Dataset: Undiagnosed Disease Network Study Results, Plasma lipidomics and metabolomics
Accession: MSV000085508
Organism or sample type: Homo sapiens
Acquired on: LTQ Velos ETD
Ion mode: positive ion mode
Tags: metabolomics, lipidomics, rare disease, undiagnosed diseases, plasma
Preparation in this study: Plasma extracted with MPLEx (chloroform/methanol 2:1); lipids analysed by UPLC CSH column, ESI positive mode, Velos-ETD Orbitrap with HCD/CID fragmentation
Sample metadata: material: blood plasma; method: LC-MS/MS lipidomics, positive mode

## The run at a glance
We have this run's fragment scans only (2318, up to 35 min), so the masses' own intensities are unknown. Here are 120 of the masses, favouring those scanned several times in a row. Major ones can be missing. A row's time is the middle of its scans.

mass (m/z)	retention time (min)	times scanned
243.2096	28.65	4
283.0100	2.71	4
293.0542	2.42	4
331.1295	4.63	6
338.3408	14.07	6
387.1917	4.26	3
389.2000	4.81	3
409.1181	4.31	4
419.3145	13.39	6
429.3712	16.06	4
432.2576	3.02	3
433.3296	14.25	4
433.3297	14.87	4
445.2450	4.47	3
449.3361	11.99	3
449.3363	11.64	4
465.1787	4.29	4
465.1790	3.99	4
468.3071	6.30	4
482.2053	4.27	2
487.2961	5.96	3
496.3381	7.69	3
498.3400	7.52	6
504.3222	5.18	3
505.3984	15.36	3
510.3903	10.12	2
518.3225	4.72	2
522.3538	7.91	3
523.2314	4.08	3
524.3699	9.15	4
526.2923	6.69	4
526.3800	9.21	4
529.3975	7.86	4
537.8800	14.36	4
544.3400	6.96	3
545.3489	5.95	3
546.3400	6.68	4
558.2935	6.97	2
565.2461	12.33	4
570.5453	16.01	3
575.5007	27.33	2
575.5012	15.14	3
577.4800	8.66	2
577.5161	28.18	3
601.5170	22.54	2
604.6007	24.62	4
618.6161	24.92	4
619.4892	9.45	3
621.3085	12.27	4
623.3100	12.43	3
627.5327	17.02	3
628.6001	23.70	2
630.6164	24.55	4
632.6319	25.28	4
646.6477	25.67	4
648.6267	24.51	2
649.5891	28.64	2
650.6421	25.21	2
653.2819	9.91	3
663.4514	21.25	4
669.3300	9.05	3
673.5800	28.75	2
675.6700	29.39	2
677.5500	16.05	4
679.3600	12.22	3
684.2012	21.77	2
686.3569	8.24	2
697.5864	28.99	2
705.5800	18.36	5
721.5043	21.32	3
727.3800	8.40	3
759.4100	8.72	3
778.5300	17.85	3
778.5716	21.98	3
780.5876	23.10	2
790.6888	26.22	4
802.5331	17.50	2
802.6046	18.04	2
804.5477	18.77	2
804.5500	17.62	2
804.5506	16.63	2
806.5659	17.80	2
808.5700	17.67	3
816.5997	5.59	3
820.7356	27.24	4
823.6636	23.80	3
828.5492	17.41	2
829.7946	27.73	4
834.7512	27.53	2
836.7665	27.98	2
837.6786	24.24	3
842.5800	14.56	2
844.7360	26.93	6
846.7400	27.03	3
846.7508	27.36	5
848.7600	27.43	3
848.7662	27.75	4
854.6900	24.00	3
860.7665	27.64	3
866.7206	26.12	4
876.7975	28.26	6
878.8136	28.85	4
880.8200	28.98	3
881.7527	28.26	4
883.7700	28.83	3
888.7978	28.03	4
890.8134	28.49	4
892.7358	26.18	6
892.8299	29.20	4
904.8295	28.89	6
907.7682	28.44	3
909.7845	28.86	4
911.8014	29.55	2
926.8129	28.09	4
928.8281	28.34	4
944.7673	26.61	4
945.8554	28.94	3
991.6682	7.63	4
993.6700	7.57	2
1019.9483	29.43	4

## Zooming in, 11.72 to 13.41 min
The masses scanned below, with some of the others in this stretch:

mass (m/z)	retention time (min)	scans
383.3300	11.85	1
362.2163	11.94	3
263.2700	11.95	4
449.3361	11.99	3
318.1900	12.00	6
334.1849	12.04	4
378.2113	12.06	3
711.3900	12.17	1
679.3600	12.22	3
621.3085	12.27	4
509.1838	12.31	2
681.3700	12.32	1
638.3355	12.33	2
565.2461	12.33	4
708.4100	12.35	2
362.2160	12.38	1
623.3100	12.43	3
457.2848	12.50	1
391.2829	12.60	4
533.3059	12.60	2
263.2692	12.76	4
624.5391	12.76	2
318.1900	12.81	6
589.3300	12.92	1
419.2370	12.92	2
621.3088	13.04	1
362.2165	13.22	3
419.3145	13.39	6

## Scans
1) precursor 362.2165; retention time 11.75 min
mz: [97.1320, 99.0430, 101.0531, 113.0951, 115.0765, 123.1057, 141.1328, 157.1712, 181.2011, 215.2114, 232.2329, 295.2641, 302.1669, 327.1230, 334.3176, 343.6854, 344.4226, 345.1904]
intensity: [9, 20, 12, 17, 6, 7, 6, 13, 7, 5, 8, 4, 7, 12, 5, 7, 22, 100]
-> C17H32NO7+; most likely C17H28O7 as [M+NH4]+. No structure assigned. This scan alone may not settle the call. (p = 0.73).
Peak formulas, by exact mass:
  m/z 345.1904 C17H29O7+ loss of NH3
  m/z 113.0951 C7H13O+
  m/z 99.0430 C5H7O2+

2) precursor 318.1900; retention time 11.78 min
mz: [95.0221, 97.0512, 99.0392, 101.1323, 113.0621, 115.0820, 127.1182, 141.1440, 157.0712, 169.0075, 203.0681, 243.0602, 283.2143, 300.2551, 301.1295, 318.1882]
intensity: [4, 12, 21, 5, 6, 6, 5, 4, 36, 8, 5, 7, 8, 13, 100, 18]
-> Ion formula C15H28NO6+; adduct and structure open. This scan alone may not settle the call. Much of the strong signal is not assigned to this ion.

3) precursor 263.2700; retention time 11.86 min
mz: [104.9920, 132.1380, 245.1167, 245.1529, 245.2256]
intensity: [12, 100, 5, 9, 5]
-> Tentative composition C14H35N2O2+. (p = 0.74).
Peak formulas, by exact mass:
  m/z 132.1380 C7H18NO+

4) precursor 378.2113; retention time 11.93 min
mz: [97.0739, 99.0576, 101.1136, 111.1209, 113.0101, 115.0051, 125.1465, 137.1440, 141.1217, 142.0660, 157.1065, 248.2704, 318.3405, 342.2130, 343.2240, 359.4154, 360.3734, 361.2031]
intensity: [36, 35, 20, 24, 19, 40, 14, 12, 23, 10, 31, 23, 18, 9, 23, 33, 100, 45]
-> No confident formula. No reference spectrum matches.

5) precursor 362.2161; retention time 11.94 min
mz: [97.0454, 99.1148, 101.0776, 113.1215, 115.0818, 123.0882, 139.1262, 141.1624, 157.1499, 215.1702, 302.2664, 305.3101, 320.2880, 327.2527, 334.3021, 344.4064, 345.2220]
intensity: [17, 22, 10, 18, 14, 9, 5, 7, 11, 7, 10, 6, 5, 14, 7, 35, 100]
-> Ion formula C17H32NO7+; adduct and structure open. This scan alone may not settle the call.

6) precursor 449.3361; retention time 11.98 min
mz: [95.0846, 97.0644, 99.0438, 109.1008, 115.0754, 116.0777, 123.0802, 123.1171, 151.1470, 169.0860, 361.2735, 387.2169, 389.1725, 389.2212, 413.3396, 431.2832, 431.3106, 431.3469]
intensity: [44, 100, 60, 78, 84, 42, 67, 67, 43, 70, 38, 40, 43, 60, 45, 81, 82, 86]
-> Tentative composition C26H45N2O4+. This scan alone may not settle the call.

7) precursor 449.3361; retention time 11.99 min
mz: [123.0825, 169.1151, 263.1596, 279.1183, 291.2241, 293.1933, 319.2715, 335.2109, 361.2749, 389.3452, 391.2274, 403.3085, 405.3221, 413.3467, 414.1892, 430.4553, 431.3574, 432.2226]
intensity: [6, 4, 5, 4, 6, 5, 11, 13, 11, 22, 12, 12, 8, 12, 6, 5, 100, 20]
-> Tentative composition C26H45N2O4+. This scan alone may not settle the call.

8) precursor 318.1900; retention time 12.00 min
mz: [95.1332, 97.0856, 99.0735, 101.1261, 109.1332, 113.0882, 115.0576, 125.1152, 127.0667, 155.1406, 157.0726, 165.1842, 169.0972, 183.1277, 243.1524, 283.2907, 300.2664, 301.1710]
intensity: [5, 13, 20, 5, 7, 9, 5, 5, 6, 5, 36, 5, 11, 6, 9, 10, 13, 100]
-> Tentative composition C15H28NO6+. This scan alone may not settle the call. Much of the strong signal is not assigned to this ion.

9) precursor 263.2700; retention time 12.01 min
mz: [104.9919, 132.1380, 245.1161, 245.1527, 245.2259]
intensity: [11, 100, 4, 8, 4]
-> Tentative composition C14H35N2O2+. (p = 0.74).
Peak formulas, by exact mass:
  m/z 132.1380 C7H18NO+

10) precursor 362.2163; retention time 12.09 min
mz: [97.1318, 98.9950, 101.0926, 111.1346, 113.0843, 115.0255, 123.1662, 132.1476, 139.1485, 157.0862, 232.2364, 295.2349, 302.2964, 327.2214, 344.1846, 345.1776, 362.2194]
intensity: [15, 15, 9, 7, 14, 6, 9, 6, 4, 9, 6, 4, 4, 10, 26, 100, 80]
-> Low-mass fragments fit 157.0862 C8H13O3+. Tentative formulas, best first: C17H32NO7+, score 0.15. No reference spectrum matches.

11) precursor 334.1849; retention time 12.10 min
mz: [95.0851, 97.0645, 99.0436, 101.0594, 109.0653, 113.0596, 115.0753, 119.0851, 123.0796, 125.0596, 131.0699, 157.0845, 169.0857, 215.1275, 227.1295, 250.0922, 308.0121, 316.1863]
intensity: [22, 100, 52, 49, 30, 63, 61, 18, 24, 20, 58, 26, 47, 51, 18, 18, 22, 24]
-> Tentative composition C15H28NO7+. This spectrum alone may not be enough to confirm it. (p = 0.81).
Peak formulas, by exact mass:
  m/z 250.0922 C9H16NO7+ loss of C6H12
  m/z 215.1275 C11H19O4+
  m/z 169.0857 C9H13O3+
  m/z 157.0845 C8H13O3+
  m/z 131.0699 C6H11O3+
  m/z 125.0596 C7H9O2+
  m/z 123.0796 C8H11O+
  m/z 119.0851 C9H11+
  m/z 115.0753 C6H11O2+
  m/z 113.0596 C6H9O2+
  m/z 109.0653 C7H9O+
  m/z 101.0594 C5H9O2+
  m/z 99.0436 C5H7O2+
  m/z 97.0645 C6H9O+
  m/z 95.0851 C7H11+

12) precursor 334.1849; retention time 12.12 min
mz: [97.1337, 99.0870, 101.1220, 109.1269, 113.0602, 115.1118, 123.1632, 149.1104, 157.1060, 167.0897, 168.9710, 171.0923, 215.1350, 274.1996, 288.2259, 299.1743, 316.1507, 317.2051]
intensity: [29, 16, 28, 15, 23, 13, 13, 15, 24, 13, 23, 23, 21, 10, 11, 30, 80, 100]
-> Low-mass fragments fit 115.1118 C7H15O+. No confident formula. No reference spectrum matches.

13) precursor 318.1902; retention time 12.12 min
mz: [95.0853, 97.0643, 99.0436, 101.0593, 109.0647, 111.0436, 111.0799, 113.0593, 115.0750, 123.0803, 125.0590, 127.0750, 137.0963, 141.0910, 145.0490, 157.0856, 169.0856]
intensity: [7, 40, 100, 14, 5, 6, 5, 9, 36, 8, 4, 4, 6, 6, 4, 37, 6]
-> C15H28NO6+; most likely C15H24O6 as [M+NH4]+. No structure assigned. (p = 0.87).
Chance of each structure for C15H24O6 [M+NH4]+:
  CC=COC1C(C2COC(C)(C)O2)OC2OC(C)(C)OC21: 0.11
  other: 0.89
Peak formulas, by exact mass:
  m/z 169.0856 C9H13O3+
  m/z 157.0856 C8H13O3+
  m/z 145.0490 C6H9O4+
  m/z 141.0910 C8H13O2+
  m/z 137.0963 C9H13O+
  m/z 127.0750 C7H11O2+
  m/z 125.0590 C7H9O2+
  m/z 123.0803 C8H11O+
  m/z 115.0750 C6H11O2+
  m/z 113.0593 C6H9O2+
  m/z 111.0799 C7H11O+
  m/z 111.0436 C6H7O2+
  m/z 109.0647 C7H9O+
  m/z 101.0593 C5H9O2+
  m/z 99.0436 C5H7O2+
  m/z 97.0643 C6H9O+
  m/z 95.0853 C7H11+

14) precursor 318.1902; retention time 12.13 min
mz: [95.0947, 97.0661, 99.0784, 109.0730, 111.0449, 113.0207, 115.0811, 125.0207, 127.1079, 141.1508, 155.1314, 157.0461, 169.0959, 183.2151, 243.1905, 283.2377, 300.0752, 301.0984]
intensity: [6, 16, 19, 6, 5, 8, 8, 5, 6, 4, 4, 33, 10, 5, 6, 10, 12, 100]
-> Ion formula C15H28NO6+; adduct and structure open. This scan alone may not settle the call. Much of the strong signal is not assigned to this ion.

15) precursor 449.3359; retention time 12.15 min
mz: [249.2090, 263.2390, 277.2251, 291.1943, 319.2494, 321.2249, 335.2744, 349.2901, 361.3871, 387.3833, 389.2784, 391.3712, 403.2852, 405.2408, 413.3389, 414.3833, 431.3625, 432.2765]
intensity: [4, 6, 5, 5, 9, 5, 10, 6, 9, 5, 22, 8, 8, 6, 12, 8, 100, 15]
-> Ion formula C26H45N2O4+; adduct and structure open. This scan alone may not settle the call.

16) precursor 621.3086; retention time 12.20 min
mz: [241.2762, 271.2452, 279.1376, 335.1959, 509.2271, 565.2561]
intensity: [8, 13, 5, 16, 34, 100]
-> Ion formula C33H51O7P2+; adduct and structure open. This scan alone may not settle the call. Much of the strong signal is not assigned to this ion.

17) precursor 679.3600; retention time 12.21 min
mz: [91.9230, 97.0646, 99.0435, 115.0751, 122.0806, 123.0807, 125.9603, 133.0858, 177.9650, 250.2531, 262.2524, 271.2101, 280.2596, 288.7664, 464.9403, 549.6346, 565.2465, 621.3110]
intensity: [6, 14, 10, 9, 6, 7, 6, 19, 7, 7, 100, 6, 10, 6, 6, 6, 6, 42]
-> Low-mass fragments fit 133.0858 C6H13O3+, 123.0807 C8H11O+, 122.0806 C4H12NO3+, 115.0751 C6H11O2+, 97.0646 C6H9O+. No confident formula. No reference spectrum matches.

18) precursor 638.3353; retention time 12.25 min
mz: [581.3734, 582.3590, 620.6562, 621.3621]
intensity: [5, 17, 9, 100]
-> Tentative composition C33H54NO7P2+. This ion alone may not settle the call. Much of the strong signal is not assigned to this ion.

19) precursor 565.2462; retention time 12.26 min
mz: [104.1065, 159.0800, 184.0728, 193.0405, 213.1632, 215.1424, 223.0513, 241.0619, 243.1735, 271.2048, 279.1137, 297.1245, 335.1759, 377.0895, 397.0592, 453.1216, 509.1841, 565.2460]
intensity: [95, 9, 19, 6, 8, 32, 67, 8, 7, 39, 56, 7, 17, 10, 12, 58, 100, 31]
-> Tentative composition C29H43O7P2+. (p = 0.58).
Peak formulas, by exact mass:
  m/z 565.2460 C29H43O7P2+ precursor
  m/z 509.1841 C25H35O7P2+ loss of C4H8
  m/z 453.1216 C21H27O7P2+
  m/z 397.0592 C17H19O7P2+
  m/z 377.0895 C15H23O7P2+
  m/z 335.1759 C19H28O3P+
  m/z 297.1245 C15H22O4P+
  m/z 279.1137 C15H20O3P+
  m/z 271.2048 C19H27O+
  m/z 243.1735 C17H23O+
  m/z 241.0619 C11H14O4P+
  m/z 223.0513 C11H12O3P+
  m/z 215.1424 C15H19O+
  m/z 213.1632 C16H21+
  m/z 159.0800 C11H11O+

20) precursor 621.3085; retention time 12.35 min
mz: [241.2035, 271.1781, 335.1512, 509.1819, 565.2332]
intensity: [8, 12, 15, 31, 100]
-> Ion formula C33H51O7P2+; adduct and structure open. This scan alone may not settle the call. Much of the strong signal is not assigned to this ion.

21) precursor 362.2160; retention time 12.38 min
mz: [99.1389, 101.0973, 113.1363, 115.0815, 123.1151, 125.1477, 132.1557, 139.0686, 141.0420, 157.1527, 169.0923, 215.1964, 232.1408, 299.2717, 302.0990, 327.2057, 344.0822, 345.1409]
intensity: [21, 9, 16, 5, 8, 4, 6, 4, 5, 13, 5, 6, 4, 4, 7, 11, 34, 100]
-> Ion formula C17H32NO7+; adduct and structure open. This scan alone may not settle the call.

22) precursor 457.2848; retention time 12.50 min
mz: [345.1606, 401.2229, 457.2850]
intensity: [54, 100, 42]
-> C28H42O3P+; most likely C28H41O3P as [M+H]+. No structure assigned. (p = 0.71).
Chance of each structure for C28H41O3P [M+H]+:
  CC(C)(C)c1cc(C(C)(C)C)c2op(O)oc3c(C(C)(C)C)cc(C(C)(C)C)cc3c2c1: 0.27
  other: 0.73
Peak formulas, by exact mass:
  m/z 457.2850 C28H42O3P+ precursor
  m/z 401.2229 C24H34O3P+ loss of C4H8
  m/z 345.1606 C20H26O3P+

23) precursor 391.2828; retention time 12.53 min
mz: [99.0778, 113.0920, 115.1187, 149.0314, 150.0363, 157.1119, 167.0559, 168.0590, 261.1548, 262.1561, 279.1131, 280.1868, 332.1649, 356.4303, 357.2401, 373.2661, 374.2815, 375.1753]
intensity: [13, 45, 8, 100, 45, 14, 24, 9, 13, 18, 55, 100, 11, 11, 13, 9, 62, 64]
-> Tentative composition C24H39O4+. Much of the strong signal is not assigned to this ion.

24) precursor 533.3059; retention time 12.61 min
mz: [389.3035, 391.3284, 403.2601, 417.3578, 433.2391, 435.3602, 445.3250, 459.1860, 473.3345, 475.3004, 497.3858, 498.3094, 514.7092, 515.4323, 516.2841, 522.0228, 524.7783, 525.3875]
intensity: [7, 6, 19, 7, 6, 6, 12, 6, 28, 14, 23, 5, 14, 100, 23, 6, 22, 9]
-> Tentative composition C30H45O8+. This scan alone may not settle the call.

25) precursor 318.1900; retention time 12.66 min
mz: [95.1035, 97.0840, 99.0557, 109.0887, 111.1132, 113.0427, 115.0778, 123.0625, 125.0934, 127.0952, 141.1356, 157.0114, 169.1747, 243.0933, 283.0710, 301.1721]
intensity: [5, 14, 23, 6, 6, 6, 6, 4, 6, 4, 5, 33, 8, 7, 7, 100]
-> Ion formula C15H28NO6+; adduct and structure open. This scan alone may not settle the call. Much of the strong signal is not assigned to this ion.

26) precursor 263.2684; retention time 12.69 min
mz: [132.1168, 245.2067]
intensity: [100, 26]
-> Tentative composition C14H35N2O2+. This scan alone may not settle the call. Much of the strong signal is not assigned to this ion.

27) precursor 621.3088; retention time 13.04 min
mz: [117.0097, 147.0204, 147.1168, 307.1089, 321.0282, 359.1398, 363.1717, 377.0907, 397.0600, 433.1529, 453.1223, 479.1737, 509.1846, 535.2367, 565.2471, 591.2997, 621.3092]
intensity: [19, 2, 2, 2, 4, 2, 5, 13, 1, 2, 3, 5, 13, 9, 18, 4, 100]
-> C33H51O7P2+; most likely C33H50O7P2 as [M+H]+. No structure assigned. This scan alone may not settle the call. (p = 0.87).
Chance of each structure for C33H50O7P2 [M+H]+:
  CC(C)(C)c1ccc(OP2OCC3(CO2)COP(=O)(Oc2ccc(C(C)(C)C)cc2C(C)(C)C)OC3)c(C(C)(C)C)c1: 0.29
  CC(C)(C)c1ccc(OP2(=O)OCC3(CO2)COP(=O)(c2ccc(C(C)(C)C)cc2C(C)(C)C)OC3)c(C(C)(C)C)c1 (in silico): 0.03
  other: 0.68
Peak formulas, by exact mass:
  m/z 621.3092 C33H51O7P2+ precursor
  m/z 591.2997 C32H49O6P2+ loss of CH2O
  m/z 565.2471 C29H43O7P2+ loss of C4H8
  m/z 535.2367 C28H41O6P2+ loss of C5H10O
  m/z 509.1846 C25H35O7P2+
  m/z 479.1737 C24H33O6P2+
  m/z 453.1223 C21H27O7P2+
  m/z 433.1529 C19H31O7P2+
  m/z 397.0600 C17H19O7P2+
  m/z 377.0907 C15H23O7P2+
  m/z 363.1717 C20H28O4P+
  m/z 359.1398 C20H24O4P+
  m/z 321.0282 C11H15O7P2+
  m/z 307.1089 C16H20O4P+
  m/z 147.1168 C11H15+
  m/z 147.0204 C5H8O3P+

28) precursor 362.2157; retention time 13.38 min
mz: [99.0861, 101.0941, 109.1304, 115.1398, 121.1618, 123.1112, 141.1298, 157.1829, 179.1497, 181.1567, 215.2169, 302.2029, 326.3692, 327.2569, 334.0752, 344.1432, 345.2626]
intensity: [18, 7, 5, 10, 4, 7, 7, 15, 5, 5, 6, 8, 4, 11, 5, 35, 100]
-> Ion formula C17H32NO7+; adduct and structure open. This scan alone may not settle the call.

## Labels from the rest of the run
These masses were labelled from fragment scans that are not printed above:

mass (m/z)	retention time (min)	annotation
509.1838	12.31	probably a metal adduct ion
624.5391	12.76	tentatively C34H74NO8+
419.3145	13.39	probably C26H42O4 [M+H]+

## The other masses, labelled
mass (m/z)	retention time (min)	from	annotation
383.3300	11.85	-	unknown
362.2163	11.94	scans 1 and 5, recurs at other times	probably C17H28O7 [M+NH4]+ (perhaps background, or a peak's tail)
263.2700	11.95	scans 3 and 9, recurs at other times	tentatively C14H35N2O2+ (perhaps background, or a peak's tail)
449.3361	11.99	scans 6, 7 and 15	tentatively C26H45N2O4+
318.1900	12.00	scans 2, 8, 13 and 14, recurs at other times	probably C15H24O6 [M+NH4]+ (perhaps background, or a peak's tail)
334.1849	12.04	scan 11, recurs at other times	tentatively C15H28NO7+ (perhaps background, or a peak's tail)
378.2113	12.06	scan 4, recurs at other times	unknown (perhaps background, or a peak's tail)
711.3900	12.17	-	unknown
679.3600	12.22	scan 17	unknown
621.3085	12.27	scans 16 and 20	probably C33H51O7P2+ (the spectrum may be mixed)
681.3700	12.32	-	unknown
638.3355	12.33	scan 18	tentatively C33H54NO7P2+ (the spectrum may be mixed)
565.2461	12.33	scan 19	tentatively C29H43O7P2+
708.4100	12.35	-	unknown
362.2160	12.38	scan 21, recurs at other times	probably C17H32NO7+ (perhaps background, or a peak's tail)
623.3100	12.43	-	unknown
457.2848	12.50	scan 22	probably C28H41O3P [M+H]+
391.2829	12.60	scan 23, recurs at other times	tentatively C24H39O4+ (the spectrum may be mixed) (perhaps background, or a peak's tail)
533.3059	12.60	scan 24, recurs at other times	tentatively C30H45O8+ (perhaps background, or a peak's tail)
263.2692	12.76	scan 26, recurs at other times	tentatively C14H35N2O2+ (the spectrum may be mixed) (perhaps background, or a peak's tail)
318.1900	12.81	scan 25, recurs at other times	probably C15H28NO6+ (the spectrum may be mixed) (perhaps background, or a peak's tail)
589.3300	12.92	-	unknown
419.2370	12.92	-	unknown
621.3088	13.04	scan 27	probably C33H50O7P2 [M+H]+
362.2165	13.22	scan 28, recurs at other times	probably C17H32NO7+ (perhaps background, or a peak's tail)